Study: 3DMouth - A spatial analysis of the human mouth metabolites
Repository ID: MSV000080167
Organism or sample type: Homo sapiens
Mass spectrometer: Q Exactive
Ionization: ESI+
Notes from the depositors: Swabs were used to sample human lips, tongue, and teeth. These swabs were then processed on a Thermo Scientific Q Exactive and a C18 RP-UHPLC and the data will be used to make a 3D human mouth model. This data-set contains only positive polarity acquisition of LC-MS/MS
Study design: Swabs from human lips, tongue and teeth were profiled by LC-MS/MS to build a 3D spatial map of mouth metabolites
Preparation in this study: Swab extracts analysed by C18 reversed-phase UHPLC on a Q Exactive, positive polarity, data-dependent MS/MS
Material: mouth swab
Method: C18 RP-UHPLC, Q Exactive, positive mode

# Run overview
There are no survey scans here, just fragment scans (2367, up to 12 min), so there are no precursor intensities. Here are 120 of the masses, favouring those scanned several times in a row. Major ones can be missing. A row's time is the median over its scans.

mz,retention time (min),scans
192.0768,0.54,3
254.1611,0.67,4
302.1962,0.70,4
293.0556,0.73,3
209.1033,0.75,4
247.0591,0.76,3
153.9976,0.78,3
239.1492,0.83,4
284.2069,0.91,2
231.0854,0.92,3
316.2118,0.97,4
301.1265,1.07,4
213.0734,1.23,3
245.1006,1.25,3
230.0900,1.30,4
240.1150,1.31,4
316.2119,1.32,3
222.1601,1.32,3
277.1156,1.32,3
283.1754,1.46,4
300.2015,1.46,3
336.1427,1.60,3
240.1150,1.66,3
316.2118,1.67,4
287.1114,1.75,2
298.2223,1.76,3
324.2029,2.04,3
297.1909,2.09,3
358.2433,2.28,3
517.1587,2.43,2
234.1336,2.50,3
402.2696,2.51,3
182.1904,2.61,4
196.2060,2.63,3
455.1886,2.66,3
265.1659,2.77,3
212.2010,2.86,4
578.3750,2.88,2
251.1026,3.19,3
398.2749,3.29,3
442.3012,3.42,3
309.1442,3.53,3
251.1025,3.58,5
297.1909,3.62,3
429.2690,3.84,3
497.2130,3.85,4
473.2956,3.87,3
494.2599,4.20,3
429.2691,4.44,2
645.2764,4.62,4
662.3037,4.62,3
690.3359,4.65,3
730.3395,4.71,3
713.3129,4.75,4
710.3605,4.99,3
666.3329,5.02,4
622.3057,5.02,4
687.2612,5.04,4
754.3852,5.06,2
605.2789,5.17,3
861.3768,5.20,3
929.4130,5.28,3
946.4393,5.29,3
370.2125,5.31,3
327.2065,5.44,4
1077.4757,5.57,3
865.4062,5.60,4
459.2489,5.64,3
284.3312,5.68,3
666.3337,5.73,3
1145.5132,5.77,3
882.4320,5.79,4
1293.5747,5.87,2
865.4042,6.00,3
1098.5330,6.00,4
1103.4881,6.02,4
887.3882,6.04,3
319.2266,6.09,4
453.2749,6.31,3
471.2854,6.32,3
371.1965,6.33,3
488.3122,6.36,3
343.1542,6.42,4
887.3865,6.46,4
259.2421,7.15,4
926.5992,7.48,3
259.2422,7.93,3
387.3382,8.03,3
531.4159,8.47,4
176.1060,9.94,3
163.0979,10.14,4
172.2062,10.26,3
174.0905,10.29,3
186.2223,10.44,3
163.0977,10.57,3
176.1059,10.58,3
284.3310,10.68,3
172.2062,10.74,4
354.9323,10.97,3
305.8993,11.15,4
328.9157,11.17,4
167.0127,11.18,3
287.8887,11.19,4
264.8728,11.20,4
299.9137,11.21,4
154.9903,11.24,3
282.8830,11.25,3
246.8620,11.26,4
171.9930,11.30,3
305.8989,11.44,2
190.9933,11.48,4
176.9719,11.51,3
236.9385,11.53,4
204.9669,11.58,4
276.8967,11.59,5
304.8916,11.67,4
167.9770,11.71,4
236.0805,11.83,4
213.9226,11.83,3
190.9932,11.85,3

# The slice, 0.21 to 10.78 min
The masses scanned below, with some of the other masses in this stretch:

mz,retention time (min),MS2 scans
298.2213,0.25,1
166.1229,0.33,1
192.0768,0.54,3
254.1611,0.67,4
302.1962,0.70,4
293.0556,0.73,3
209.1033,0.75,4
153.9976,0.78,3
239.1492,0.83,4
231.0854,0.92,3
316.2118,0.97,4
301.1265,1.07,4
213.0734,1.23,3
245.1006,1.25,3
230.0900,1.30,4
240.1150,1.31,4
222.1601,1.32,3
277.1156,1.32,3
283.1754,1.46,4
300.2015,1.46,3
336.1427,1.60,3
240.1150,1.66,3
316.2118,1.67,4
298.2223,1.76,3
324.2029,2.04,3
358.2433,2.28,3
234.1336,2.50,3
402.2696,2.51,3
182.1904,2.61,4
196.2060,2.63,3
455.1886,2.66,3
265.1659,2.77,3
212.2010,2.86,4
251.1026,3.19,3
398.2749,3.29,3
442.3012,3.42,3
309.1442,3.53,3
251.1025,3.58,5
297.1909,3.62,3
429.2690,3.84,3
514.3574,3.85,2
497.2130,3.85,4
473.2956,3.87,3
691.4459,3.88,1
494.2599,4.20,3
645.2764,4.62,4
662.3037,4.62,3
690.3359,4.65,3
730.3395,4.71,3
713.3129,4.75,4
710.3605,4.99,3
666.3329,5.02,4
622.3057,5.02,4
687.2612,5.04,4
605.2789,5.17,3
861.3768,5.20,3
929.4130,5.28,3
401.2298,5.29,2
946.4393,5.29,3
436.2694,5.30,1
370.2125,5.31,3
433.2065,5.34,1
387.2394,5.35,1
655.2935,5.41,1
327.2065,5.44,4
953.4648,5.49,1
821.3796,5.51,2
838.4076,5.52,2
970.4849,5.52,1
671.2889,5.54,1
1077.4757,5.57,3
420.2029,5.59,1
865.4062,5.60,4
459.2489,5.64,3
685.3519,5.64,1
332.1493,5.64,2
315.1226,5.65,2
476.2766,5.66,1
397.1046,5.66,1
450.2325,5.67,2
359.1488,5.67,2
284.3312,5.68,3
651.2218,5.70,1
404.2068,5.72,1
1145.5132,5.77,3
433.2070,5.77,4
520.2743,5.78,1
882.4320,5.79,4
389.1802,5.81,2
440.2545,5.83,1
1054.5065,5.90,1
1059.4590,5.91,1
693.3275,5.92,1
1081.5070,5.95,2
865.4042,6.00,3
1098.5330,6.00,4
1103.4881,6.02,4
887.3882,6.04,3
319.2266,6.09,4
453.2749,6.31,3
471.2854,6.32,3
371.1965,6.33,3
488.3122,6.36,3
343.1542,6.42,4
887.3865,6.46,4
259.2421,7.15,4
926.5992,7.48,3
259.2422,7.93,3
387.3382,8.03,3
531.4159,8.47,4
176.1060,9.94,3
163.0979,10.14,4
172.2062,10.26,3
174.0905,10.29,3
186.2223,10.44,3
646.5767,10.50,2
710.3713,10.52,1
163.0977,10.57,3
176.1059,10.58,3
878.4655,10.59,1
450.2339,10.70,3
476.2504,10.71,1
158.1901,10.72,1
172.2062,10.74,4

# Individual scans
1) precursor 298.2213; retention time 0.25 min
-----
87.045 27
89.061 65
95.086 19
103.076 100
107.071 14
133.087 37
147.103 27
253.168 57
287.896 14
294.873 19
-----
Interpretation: C13H32NO6+; most likely C13H28O6 as [M+NH4]+. No structure assigned.
Peak formulas, by exact mass:
87.045 C4H7O2+
89.061 C4H9O2+
95.086 C7H11+
103.076 C5H11O2+
107.071 C4H11O3+
147.103 C7H15O3+
253.168 C11H25O6+ (loss of C2H7N)

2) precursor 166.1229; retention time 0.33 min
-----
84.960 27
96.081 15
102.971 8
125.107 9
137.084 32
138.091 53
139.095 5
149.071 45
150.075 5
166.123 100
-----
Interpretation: The ion is C10H16NO+.
Peak formulas, by exact mass:
96.081 C6H10N+ (loss of C4H6O)
138.091 C8H12NO+ (loss of C2H4)
166.123 C10H16NO+ precursor

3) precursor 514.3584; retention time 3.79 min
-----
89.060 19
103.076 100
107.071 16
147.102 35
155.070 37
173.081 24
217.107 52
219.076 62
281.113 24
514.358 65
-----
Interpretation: The ion is C24H52NO10+. Another ion of the same compound would help confirm this.
Peak formulas, by exact mass:
89.060 C4H9O2+
103.076 C5H11O2+
107.071 C4H11O3+
147.102 C7H15O3+
173.081 C8H13O4+
217.107 C10H17O5+
514.358 C24H52NO10+ precursor

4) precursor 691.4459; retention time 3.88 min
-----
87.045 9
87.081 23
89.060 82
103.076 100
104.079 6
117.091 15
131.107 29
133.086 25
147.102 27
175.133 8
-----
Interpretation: The ion is C32H67O15+. Another ion of the same compound would help confirm this.
Peak formulas, by exact mass:
87.045 C4H7O2+
87.081 C5H11O+
89.060 C4H9O2+
103.076 C5H11O2+
117.091 C6H13O2+
131.107 C7H15O2+
147.102 C7H15O3+
175.133 C9H19O3+

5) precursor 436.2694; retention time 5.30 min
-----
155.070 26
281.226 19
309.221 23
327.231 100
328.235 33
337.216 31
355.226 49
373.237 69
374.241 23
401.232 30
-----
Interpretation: [M+NH4]+ of C24H34O6; a weak lead is CC(C)C1=CC23CCC4C(C)(C(=O)O)CCCC4(C)C2CC1C(C(=O)O)C3C(=O)O or something close to it.
Ranked candidates for C24H34O6 [M+NH4]+:
CC(C)C1=CC23CCC4C(C)(C(=O)O)CCCC4(C)C2CC1C(C(=O)O)C3C(=O)O, p=27%
CC(C)C1=CC23CCC4C(C)(C(=O)O)CCCC4(C)C2CC1C(OC=O)C3C(=O)O, p=6%
other, p=67%
Peak formulas, by exact mass:
281.226 C21H29+
309.221 C22H29O+
327.231 C22H31O2+
337.216 C23H29O2+
355.226 C23H31O3+
373.237 C23H33O4+ (loss of CH5NO2)
401.232 C24H33O5+ (loss of H2O + NH3)

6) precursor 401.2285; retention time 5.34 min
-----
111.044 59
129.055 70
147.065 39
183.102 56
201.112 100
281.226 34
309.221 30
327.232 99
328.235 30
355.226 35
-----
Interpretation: Comes out with scan 5, and the two masses fit one molecule, C24H34O6, as [M+NH4]+ there and [M+H-H2O]+ here. The ion is then C24H33O5+.
Peak formulas, by exact mass:
111.044 C6H7O2+
129.055 C6H9O3+
147.065 C6H11O4+
183.102 C10H15O3+
201.112 C10H17O4+
281.226 C21H29+
309.221 C22H29O+ (loss of C2H4O4)
327.232 C22H31O2+ (loss of C2H2O3)
355.226 C23H31O3+ (loss of CH2O2)

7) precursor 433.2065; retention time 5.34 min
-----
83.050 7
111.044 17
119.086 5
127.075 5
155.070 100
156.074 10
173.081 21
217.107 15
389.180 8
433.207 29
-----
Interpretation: Tentatively 1,4,7,14,17,20-hexaoxacyclohexacosane-8,13,21,26-tetrone, O=C1CCCCC(=O)OCCOCCOC(=O)CCCCC(=O)OCCOCCO1 (C20H32O10, [M+H]+). Likely class: Carboxylic acids and derivatives.
Ranked candidates for C20H32O10 [M+H]+:
1,4,7,14,17,20-hexaoxacyclohexacosane-8,13,21,26-tetrone, O=C1CCCCC(=O)OCCOCCOC(=O)CCCCC(=O)OCCOCCO1, p=67%
other, p=33%
Peak formulas, by exact mass:
83.050 C5H7O+
111.044 C6H7O2+
119.086 C9H11+
127.075 C7H11O2+
173.081 C8H13O4+
217.107 C10H17O5+
389.180 C18H29O9+ (loss of C2H4O)
433.207 C20H33O10+ precursor

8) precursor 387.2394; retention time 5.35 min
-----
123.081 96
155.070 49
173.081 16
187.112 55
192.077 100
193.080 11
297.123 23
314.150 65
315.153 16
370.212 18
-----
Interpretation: Ion formula probably C21H31N4O3+.
Peak formulas, by exact mass:
123.081 C8H11O+
173.081 C9H9N4+
187.112 C13H15O+
192.077 C9H10N3O2+
314.150 C17H20N3O3+ (loss of C4H11N)
370.212 C21H28N3O3+ (loss of NH3)

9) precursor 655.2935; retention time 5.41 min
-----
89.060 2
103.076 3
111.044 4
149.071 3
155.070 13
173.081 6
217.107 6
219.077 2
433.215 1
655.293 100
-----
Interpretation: C30H48NaO14+; most likely C30H48O14 as [M+Na]+. No structure assigned. Another ion of the same compound would help confirm this.
Peak formulas, by exact mass:
89.060 C4H9O2+
103.076 C5H11O2+
111.044 C6H7O2+
655.293 C30H48NaO14+ precursor

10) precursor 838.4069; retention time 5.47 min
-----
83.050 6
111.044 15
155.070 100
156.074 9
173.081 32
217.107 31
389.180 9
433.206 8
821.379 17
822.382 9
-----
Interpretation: C38H64NO19+; most likely C38H60O19 as [M+NH4]+. No structure assigned.
Peak formulas, by exact mass:
83.050 C5H7O+
111.044 C6H7O2+
173.081 C8H13O4+
217.107 C10H17O5+
821.379 C38H61O19+ (loss of NH3)
822.382 C37H60NO19+ (loss of CH4)

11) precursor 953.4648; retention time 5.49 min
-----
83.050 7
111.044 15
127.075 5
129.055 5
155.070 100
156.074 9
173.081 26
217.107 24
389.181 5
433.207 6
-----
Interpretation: Ion formula probably C44H73O22+. Another ion of the same compound would help confirm this.
Peak formulas, by exact mass:
83.050 C5H7O+
111.044 C6H7O2+
127.075 C7H11O2+
129.055 C6H9O3+
173.081 C8H13O4+
217.107 C10H17O5+
389.181 C18H29O9+

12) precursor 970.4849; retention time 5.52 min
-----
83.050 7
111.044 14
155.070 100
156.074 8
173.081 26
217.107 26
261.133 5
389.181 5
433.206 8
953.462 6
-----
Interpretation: Ion formula probably C44H76NO22+.
Peak formulas, by exact mass:
83.050 C5H7O+
111.044 C6H7O2+
173.081 C8H13O4+
217.107 C10H17O5+
261.133 C12H21O6+
389.181 C18H29O9+
953.462 C44H73O22+ (loss of NH3)

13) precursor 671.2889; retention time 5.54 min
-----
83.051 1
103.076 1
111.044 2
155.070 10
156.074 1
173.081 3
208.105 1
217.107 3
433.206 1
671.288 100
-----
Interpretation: C30H48NaO15+; most likely C30H48O15 as [M+Na]+. No structure assigned. Another ion of the same compound would help confirm this.
Peak formulas, by exact mass:
83.051 C5H7O+
103.076 C5H11O2+
111.044 C6H7O2+
671.288 C30H48NaO15+ precursor

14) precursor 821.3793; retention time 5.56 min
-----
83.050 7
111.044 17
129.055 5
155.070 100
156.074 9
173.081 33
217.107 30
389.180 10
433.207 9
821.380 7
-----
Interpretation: Appears at about the same time as scan 10, and the two masses fit one molecule, C38H60O19, as [M+NH4]+ there and [M+H]+ here. That would make the ion C38H61O19+.
Ranked candidates for C38H60O19 [M+H]+:
O=C1CCCCC(=O)OCCOCCOC(=O)CCCCC(=O)OCCOC(=O)CCCCC(=O)OCCOCCOC(=O)CCCCC(=O)OCCOCCO1 (in silico), p=18%
other, p=82%
Peak formulas, by exact mass:
83.050 C5H7O+
111.044 C6H7O2+
129.055 C6H9O3+
173.081 C8H13O4+
217.107 C10H17O5+
821.380 C38H61O19+ precursor

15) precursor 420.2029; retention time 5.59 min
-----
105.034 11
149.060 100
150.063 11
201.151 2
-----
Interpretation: Likely 2-[2-[2-(2-benzoyloxyethoxy)ethoxy]ethoxy]ethyl benzoate, O=C(OCCOCCOCCOCCOC(=O)c1ccccc1)c1ccccc1 (C22H26O7, [M+NH4]+).
Ranked candidates for C22H26O7 [M+NH4]+:
2-[2-[2-(2-benzoyloxyethoxy)ethoxy]ethoxy]ethyl benzoate, O=C(OCCOCCOCCOCCOC(=O)c1ccccc1)c1ccccc1, p=77%
other, p=23%
Peak formulas, by exact mass:
105.034 C7H5O+ benzoyl
149.060 C9H9O2+

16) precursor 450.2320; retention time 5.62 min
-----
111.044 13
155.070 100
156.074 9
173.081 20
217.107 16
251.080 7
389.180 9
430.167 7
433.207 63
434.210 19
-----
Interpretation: Likely 1,4,7,14,17,20-hexaoxacyclohexacosane-8,13,21,26-tetrone, O=C1CCCCC(=O)OCCOCCOC(=O)CCCCC(=O)OCCOCCO1 (C20H32O10, [M+NH4]+).
Ranked candidates for C20H32O10 [M+NH4]+:
1,4,7,14,17,20-hexaoxacyclohexacosane-8,13,21,26-tetrone, O=C1CCCCC(=O)OCCOCCOC(=O)CCCCC(=O)OCCOCCO1, p=73%
other, p=27%
Peak formulas, by exact mass:
111.044 C6H7O2+
173.081 C8H13O4+
217.107 C10H17O5+
251.080 C9H15O8+
389.180 C18H29O9+ (loss of C2H7NO)
433.207 C20H33O10+ (loss of NH3)

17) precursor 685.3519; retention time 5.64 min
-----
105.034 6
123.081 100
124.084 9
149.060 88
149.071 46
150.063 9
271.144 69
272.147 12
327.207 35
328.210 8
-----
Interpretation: Unassigned.

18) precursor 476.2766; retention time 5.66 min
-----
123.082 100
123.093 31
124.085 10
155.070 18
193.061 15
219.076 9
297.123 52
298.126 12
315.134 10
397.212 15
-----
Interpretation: Ion formula probably C25H38N3O6+. Another ion of the same compound would help confirm this.
Peak formulas, by exact mass:
123.082 C8H11O+
123.093 C7H11N2+
193.061 C9H9N2O3+
219.076 C11H11N2O3+
315.134 C17H19N2O4+
397.212 C23H29N2O4+

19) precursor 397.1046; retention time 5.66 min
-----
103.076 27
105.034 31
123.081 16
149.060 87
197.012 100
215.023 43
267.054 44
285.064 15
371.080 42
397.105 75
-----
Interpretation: Ion formula probably C20H22KO6+.

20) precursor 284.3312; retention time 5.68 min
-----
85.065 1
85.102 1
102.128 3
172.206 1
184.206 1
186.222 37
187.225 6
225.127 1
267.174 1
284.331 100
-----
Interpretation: Ion formula probably C19H42N+.
Peak formulas, by exact mass:
102.128 C6H16N+
186.222 C12H28N+ (loss of C7H14)
284.331 C19H42N+ precursor

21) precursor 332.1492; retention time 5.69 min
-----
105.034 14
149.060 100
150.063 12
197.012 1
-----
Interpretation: Likely Diethylene glycol dibenzoate, O=C(OCCOCCOC(=O)c1ccccc1)c1ccccc1 (C18H18O5, [M+NH4]+).
Ranked candidates for C18H18O5 [M+NH4]+:
Diethylene glycol dibenzoate, O=C(OCCOCCOC(=O)c1ccccc1)c1ccccc1, p=76%
other, p=24%
Peak formulas, by exact mass:
105.034 C7H5O+ benzoyl
149.060 C9H9O2+

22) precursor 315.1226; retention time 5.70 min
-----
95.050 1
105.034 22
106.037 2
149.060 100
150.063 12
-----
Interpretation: Elutes with scan 21, and together they fit one molecule, C18H18O5, as [M+NH4]+ there and [M+H]+ here. Likely Diethylene glycol dibenzoate, O=C(OCCOCCOC(=O)c1ccccc1)c1ccccc1 (C18H18O5, [M+H]+).
Ranked candidates for C18H18O5 [M+H]+:
Diethylene glycol dibenzoate, O=C(OCCOCCOC(=O)c1ccccc1)c1ccccc1, p=84%
other, p=16%
Peak formulas, by exact mass:
105.034 C7H5O+ benzoyl
149.060 C9H9O2+

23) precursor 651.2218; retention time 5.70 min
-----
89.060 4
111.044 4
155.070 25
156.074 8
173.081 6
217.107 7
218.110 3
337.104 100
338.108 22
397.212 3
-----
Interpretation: Elutes with scan 21, and together they fit one molecule, C18H18O5, as [M+NH4]+ there and [2M+Na]+ here. That would make the ion C36H36NaO10+.
Peak formulas, by exact mass:
111.044 C6H7O2+

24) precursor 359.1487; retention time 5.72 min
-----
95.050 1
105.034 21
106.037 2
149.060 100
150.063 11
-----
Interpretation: Likely Triethylene glycol dibenzoate, O=C(OCCOCCOCCOC(=O)c1ccccc1)c1ccccc1 (C20H22O6, [M+H]+).
Ranked candidates for C20H22O6 [M+H]+:
Triethylene glycol dibenzoate, O=C(OCCOCCOCCOC(=O)c1ccccc1)c1ccccc1, p=89%
other, p=11%
Peak formulas, by exact mass:
105.034 C7H5O+ benzoyl
149.060 C9H9O2+

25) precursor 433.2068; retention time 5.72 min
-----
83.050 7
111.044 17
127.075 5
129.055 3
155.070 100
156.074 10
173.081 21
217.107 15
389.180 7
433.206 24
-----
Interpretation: Tentatively 1,4,7,14,17,20-hexaoxacyclohexacosane-8,13,21,26-tetrone, O=C1CCCCC(=O)OCCOCCOC(=O)CCCCC(=O)OCCOCCO1 (C20H32O10, [M+H]+).
Ranked candidates for C20H32O10 [M+H]+:
1,4,7,14,17,20-hexaoxacyclohexacosane-8,13,21,26-tetrone, O=C1CCCCC(=O)OCCOCCOC(=O)CCCCC(=O)OCCOCCO1, p=67%
other, p=33%
Peak formulas, by exact mass:
83.050 C5H7O+
111.044 C6H7O2+
127.075 C7H11O2+
173.081 C8H13O4+
217.107 C10H17O5+
389.180 C18H29O9+ (loss of C2H4O)
433.206 C20H33O10+ precursor

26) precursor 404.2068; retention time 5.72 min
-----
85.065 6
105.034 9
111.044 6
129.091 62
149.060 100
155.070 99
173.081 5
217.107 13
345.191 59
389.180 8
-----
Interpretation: Ion formula probably C22H30NO6+.
Peak formulas, by exact mass:
85.065 C5H9O+
105.034 C7H5O+
111.044 C6H7O2+
129.091 C7H13O2+
149.060 C9H9O2+
173.081 C8H13O4+
217.107 C10H17O5+

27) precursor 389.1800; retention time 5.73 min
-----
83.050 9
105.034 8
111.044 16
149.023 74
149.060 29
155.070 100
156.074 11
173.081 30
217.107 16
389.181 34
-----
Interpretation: Tentatively 1,4,7,14,17-pentaoxacyclotricosane-8,13,18,23-tetrone, O=C1CCCCC(=O)OCCOC(=O)CCCCC(=O)OCCOCCO1 (C18H28O9, [M+H]+).
Ranked candidates for C18H28O9 [M+H]+:
1,4,7,14,17-pentaoxacyclotricosane-8,13,18,23-tetrone, O=C1CCCCC(=O)OCCOC(=O)CCCCC(=O)OCCOCCO1, p=64%
other, p=36%
Peak formulas, by exact mass:
83.050 C5H7O+
105.034 C7H5O+
111.044 C6H7O2+
149.023 C8H5O3+
149.060 C9H9O2+
173.081 C8H13O4+
217.107 C10H17O5+
389.181 C18H29O9+ precursor

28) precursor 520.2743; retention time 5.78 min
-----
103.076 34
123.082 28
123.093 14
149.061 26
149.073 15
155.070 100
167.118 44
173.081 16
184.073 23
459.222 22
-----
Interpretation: C24H42NO11+; most likely C24H38O11 as [M+NH4]+. No structure assigned.
Peak formulas, by exact mass:
103.076 C5H11O2+
123.082 C8H11O+
149.061 C9H9O2+
173.081 C8H13O4+
459.222 C22H35O10+ (loss of C2H7NO)

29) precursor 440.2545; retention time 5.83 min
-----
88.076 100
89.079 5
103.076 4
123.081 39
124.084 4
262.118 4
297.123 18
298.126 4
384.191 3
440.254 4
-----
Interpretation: Ion formula probably C25H34N3O4+.
Peak formulas, by exact mass:
88.076 C4H10NO+
103.076 C5H11O2+
123.081 C8H11O+
297.123 C17H17N2O3+
440.254 C25H34N3O4+ precursor

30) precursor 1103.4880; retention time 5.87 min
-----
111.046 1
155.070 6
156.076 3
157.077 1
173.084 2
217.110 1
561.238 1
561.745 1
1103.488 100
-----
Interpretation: Ion formula probably C52H79O25+. A better scan would help confirm this.

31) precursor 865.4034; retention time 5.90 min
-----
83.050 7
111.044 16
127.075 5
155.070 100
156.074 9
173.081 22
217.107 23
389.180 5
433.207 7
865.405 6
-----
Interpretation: Ion formula probably C40H65O20+.
Peak formulas, by exact mass:
83.050 C5H7O+
111.044 C6H7O2+
127.075 C7H11O2+
173.081 C8H13O4+
217.107 C10H17O5+
865.405 C40H65O20+ precursor

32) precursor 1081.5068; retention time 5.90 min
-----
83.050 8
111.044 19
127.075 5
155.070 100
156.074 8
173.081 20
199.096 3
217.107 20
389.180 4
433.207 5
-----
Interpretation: Ion formula probably C50H81O25+.
Peak formulas, by exact mass:
83.050 C5H7O+
111.044 C6H7O2+
127.075 C7H11O2+
173.081 C8H13O4+
217.107 C10H17O5+

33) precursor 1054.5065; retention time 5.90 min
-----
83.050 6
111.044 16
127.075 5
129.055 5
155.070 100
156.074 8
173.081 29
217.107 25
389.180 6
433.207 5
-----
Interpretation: Ion formula probably C48H80NO24+.
Peak formulas, by exact mass:
83.050 C5H7O+
111.044 C6H7O2+
127.075 C7H11O2+
129.055 C6H9O3+
173.081 C8H13O4+
217.107 C10H17O5+

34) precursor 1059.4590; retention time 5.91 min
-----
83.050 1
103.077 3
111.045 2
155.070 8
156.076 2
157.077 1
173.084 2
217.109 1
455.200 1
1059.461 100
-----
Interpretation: C48H76NaO24+; most likely C48H76O24 as [M+Na]+. No structure assigned. Another ion of the same compound would help confirm this.
Peak formulas, by exact mass:
83.050 C5H7O+
103.077 C5H11O2+
111.045 C6H7O2+
217.109 C10H17O5+
1059.461 C48H76NaO24+ precursor

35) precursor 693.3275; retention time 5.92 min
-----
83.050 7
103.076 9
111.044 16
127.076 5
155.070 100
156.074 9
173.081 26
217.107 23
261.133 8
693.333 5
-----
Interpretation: C32H53O16+; most likely C32H52O16 as [M+H]+. No structure assigned.
Peak formulas, by exact mass:
83.050 C5H7O+
103.076 C5H11O2+
111.044 C6H7O2+
127.076 C7H11O2+
173.081 C8H13O4+
217.107 C10H17O5+
261.133 C12H21O6+
693.333 C32H53O16+ precursor

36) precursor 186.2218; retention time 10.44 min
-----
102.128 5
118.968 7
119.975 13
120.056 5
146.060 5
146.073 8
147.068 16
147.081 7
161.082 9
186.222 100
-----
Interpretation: Ion formula probably C12H28N+. May be an in-source fragment.

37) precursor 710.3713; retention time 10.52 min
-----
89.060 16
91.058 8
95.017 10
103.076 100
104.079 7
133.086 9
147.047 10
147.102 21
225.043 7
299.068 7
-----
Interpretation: Ranked ion formulas (unconfirmed): C40H56NO8S+, score 0.11. By mass alone: 89.060 C4H9O2+.

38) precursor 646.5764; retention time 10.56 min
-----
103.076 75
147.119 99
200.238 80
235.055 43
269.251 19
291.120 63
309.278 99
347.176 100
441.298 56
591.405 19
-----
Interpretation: Ion formula probably C41H76NO4+. A better scan would help confirm this.
Peak formulas, by exact mass:
103.076 C5H11O2+
147.119 C11H15+
200.238 C13H30N+
269.251 C17H33O2+
309.278 C20H37O2+

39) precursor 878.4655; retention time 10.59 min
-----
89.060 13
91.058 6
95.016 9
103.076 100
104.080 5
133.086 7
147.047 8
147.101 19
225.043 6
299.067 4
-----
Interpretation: Ion formula probably C38H72NO21+.
Peak formulas, by exact mass:
89.060 C4H9O2+
103.076 C5H11O2+
147.101 C7H15O3+

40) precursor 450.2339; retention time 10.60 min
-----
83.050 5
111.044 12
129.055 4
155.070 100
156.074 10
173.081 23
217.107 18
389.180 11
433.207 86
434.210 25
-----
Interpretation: Likely 1,4,7,14,17,20-hexaoxacyclohexacosane-8,13,21,26-tetrone, O=C1CCCCC(=O)OCCOCCOC(=O)CCCCC(=O)OCCOCCO1 (C20H32O10, [M+NH4]+).
Ranked candidates for C20H32O10 [M+NH4]+:
1,4,7,14,17,20-hexaoxacyclohexacosane-8,13,21,26-tetrone, O=C1CCCCC(=O)OCCOCCOC(=O)CCCCC(=O)OCCOCCO1, p=74%
other, p=26%
Peak formulas, by exact mass:
83.050 C5H7O+
111.044 C6H7O2+
173.081 C8H13O4+
217.107 C10H17O5+
389.180 C18H29O9+ (loss of C2H7NO)
433.207 C20H33O10+ (loss of NH3)

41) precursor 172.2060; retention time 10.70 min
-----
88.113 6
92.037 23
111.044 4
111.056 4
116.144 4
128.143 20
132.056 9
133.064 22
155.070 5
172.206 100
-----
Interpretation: Ion formula probably C11H26N+. A better scan would help confirm this.

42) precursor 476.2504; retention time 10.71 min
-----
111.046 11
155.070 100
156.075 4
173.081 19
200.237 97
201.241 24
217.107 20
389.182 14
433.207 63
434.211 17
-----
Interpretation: Ranked ion formulas (unconfirmed): C22H38NO10+, score 0.32.

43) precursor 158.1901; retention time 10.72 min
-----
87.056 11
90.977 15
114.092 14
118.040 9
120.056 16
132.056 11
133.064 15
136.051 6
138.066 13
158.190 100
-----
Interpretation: Reads as inorganic or metal-containing ion. A better scan would help confirm this.

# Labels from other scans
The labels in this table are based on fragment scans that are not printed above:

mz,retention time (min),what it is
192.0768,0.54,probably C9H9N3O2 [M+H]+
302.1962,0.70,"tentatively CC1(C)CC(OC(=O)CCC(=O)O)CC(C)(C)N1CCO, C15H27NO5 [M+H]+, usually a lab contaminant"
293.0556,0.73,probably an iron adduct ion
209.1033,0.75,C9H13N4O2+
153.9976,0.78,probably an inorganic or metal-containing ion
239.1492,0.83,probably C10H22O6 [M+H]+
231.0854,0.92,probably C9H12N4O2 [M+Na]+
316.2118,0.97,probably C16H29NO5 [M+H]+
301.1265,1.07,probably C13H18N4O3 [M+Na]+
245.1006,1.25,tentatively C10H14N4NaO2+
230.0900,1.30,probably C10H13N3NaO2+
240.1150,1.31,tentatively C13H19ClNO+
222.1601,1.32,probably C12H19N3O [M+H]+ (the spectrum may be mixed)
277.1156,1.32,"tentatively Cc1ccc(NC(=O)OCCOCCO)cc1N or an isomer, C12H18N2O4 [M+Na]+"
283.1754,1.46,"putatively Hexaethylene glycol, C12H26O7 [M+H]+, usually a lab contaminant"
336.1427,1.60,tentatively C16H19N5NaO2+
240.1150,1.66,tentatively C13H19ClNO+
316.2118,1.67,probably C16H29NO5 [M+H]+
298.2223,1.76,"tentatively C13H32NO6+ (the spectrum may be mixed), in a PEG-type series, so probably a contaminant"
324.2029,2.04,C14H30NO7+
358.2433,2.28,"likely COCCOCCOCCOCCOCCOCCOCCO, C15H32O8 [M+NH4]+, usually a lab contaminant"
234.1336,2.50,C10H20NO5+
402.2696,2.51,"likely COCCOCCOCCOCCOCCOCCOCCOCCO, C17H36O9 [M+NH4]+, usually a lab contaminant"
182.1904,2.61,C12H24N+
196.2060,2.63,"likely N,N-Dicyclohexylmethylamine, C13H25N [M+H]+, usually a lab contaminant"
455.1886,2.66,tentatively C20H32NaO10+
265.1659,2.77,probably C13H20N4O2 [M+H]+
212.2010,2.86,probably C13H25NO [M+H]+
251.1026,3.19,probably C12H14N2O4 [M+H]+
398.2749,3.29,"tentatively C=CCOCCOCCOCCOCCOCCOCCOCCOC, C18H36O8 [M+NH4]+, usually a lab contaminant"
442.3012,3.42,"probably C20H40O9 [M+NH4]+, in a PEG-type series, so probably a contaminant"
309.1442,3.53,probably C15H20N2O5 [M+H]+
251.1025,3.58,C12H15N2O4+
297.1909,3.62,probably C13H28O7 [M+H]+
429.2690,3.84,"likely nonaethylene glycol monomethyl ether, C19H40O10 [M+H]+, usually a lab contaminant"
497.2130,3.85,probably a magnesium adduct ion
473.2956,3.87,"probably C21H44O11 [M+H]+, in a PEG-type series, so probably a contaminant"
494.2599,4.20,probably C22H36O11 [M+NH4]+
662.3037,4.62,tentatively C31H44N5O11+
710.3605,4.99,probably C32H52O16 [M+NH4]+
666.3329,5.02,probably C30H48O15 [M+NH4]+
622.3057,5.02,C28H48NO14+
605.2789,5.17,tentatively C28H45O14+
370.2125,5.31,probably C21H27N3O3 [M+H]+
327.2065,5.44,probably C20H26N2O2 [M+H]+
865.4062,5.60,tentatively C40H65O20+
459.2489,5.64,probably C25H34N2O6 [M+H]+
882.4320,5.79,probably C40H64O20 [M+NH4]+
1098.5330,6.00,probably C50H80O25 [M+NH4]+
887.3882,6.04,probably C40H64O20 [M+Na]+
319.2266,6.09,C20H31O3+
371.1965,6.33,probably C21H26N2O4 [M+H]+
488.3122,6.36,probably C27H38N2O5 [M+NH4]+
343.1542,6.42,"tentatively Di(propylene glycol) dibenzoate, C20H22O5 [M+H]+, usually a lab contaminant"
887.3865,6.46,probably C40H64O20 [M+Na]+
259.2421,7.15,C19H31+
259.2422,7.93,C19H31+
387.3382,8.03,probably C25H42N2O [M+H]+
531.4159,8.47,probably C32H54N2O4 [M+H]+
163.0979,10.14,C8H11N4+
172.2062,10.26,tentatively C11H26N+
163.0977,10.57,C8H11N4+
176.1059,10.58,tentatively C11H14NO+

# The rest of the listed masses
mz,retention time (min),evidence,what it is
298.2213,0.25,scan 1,probably C13H28O6 [M+NH4]+
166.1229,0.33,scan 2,C10H16NO+
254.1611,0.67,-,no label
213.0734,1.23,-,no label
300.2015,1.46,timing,"probably [M+NH4]+ of the molecule that gives 283.1754 (putatively Hexaethylene glycol), usually a lab contaminant"
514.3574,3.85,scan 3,"probably C24H52NO10+, in a PEG-type series, so probably a contaminant"
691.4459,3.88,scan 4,probably C32H67O15+
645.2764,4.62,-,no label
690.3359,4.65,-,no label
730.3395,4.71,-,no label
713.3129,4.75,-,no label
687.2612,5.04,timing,probably [M+K]+ of the molecule that gives 666.3329 (C30H48O15)
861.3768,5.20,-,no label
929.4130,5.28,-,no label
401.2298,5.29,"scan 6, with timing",probably [M+H-H2O]+ of the molecule that gives 436.2694 (C24H34O6)
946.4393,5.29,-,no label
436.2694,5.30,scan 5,"tentatively CC(C)C1=CC23CCC4C(C)(C(=O)O)CCCC4(C)C2CC1C(C(=O)O)C3C(=O)O or an isomer, C24H34O6 [M+NH4]+"
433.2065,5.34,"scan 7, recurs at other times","tentatively 1,4,7,14,17,20-hexaoxacyclohexacosane-8,13,21,26-tetrone, C20H32O10 [M+H]+, usually a lab contaminant (perhaps background, or a peak's tail)"
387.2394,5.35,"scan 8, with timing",probably [M+NH4]+ of the molecule that gives 370.2125 (C21H27N3O3)
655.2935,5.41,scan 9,probably C30H48O14 [M+Na]+
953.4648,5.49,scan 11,tentatively C44H73O22+
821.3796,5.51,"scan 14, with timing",probably [M+H]+ of the molecule that gives 838.4076 (C38H60O19)
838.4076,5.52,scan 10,probably C38H60O19 [M+NH4]+
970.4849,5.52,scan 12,tentatively C44H76NO22+
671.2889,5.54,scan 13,probably C30H48O15 [M+Na]+
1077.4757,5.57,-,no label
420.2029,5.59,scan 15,"likely 2-[2-[2-(2-benzoyloxyethoxy)ethoxy]ethoxy]ethyl benzoate, C22H26O7 [M+NH4]+, usually a lab contaminant"
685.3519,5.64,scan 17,no label
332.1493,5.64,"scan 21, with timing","probably [M+NH4]+ of the molecule that gives 315.1226 (likely Diethylene glycol dibenzoate), usually a lab contaminant"
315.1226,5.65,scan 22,"likely Diethylene glycol dibenzoate, C18H18O5 [M+H]+, usually a lab contaminant"
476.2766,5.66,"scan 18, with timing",probably [M+NH4]+ of the molecule that gives 459.2489 (C25H34N2O6)
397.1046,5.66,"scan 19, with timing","probably [M+K]+ of the molecule that gives 359.1488 (likely Triethylene glycol dibenzoate), usually a lab contaminant"
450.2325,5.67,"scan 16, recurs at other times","likely 1,4,7,14,17,20-hexaoxacyclohexacosane-8,13,21,26-tetrone, C20H32O10 [M+NH4]+, usually a lab contaminant (perhaps background, or a peak's tail)"
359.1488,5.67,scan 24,"likely Triethylene glycol dibenzoate, C20H22O6 [M+H]+, usually a lab contaminant"
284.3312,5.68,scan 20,tentatively C19H42N+
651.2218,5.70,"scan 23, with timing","probably [2M+Na]+ of the molecule that gives 315.1226 (likely Diethylene glycol dibenzoate), usually a lab contaminant"
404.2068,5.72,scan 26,tentatively C22H30NO6+
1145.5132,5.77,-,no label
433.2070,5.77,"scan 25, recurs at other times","tentatively 1,4,7,14,17,20-hexaoxacyclohexacosane-8,13,21,26-tetrone, C20H32O10 [M+H]+, usually a lab contaminant (perhaps background, or a peak's tail)"
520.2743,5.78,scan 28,probably C24H38O11 [M+NH4]+
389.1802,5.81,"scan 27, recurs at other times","tentatively 1,4,7,14,17-pentaoxacyclotricosane-8,13,18,23-tetrone, C18H28O9 [M+H]+, usually a lab contaminant (perhaps background, or a peak's tail)"
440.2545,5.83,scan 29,tentatively C25H34N3O4+
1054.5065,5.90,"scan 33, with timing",probably [M+NH4]+ of the molecule that gives 1059.4590 (C48H76O24)
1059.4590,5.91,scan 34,probably C48H76O24 [M+Na]+
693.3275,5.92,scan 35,probably C32H52O16 [M+H]+
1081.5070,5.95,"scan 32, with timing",probably [M+H]+ of the molecule that gives 1098.5330 (C50H80O25)
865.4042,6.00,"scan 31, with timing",probably [M+H]+ of the molecule that gives 887.3882 (C40H64O20)
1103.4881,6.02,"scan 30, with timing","tentatively C52H79O25+, though it may just be [M+Na]+ of the molecule that gives 1098.5330 (C50H80O25)"
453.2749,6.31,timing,probably [M+H-H2O]+ of the molecule that gives 488.3122 (C27H38N2O5)
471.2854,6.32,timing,probably [M+H]+ of the molecule that gives 488.3122 (C27H38N2O5)
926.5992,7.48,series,"probably a PEG-type polymer or detergent, one of a series 44.026 Da apart in neutral mass"
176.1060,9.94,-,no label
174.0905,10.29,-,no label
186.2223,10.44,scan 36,tentatively C12H28N+
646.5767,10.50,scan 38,tentatively C41H76NO4+
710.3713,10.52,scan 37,no label
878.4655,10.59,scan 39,tentatively C38H72NO21+
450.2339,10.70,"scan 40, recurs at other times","likely 1,4,7,14,17,20-hexaoxacyclohexacosane-8,13,21,26-tetrone, C20H32O10 [M+NH4]+, usually a lab contaminant (perhaps background, or a peak's tail)"
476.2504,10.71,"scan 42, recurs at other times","no label (perhaps background, or a peak's tail)"
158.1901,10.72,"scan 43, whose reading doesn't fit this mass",no label
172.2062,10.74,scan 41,tentatively C11H26N+

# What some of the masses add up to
- At 1.46 min, 2 masses probably come from one molecule, putatively Hexaethylene glycol (C12H26O7), usually a lab contaminant: 283.1754 [M+H]+ and 300.2015 [M+NH4]+.
- At 5.02 min, 2 masses probably come from one molecule, C30H48O15: 666.3329 [M+NH4]+ and 687.2612 [M+K]+.
- At 5.30 min, 2 masses probably come from one molecule, tentatively CC(C)C1=CC23CCC4C(C)(C(=O)O)CCCC4(C)C2CC1C(C(=O)O)C3C(=O)O or an isomer (C24H34O6): 436.2694 [M+NH4]+ and 401.2298 [M+H-H2O]+.
- At 5.31 min, 2 masses probably come from one molecule, C21H27N3O3: 370.2125 [M+H]+ and 387.2394 [M+NH4]+.
- At 5.52 min, 2 masses probably come from one molecule, C38H60O19: 838.4076 [M+NH4]+ and 821.3796 [M+H]+.
- At 5.64 min, 2 masses probably come from one molecule, C25H34N2O6: 459.2489 [M+H]+ and 476.2766 [M+NH4]+.
- At 5.65 min, 3 masses probably come from one molecule, likely Diethylene glycol dibenzoate (C18H18O5), usually a lab contaminant: 315.1226 [M+H]+, 332.1493 [M+NH4]+ and 651.2218 [2M+Na]+.
- At 5.67 min, 2 masses probably come from one molecule, likely Triethylene glycol dibenzoate (C20H22O6), usually a lab contaminant: 359.1488 [M+H]+ and 397.1046 [M+K]+.
- At 5.91 min, 2 masses probably come from one molecule, C48H76O24: 1059.4590 [M+Na]+ and 1054.5065 [M+NH4]+.
- At 6.00 min, 2 masses probably come from one molecule, C50H80O25: 1098.5330 [M+NH4]+ and 1081.5070 [M+H]+.
- At 6.04 min, 2 masses probably come from one molecule, C40H64O20: 887.3882 [M+Na]+ and 865.4042 [M+H]+.
- At 6.36 min, 3 masses probably come from one molecule, C27H38N2O5: 488.3122 [M+NH4]+, 471.2854 [M+H]+ and 453.2749 [M+H-H2O]+.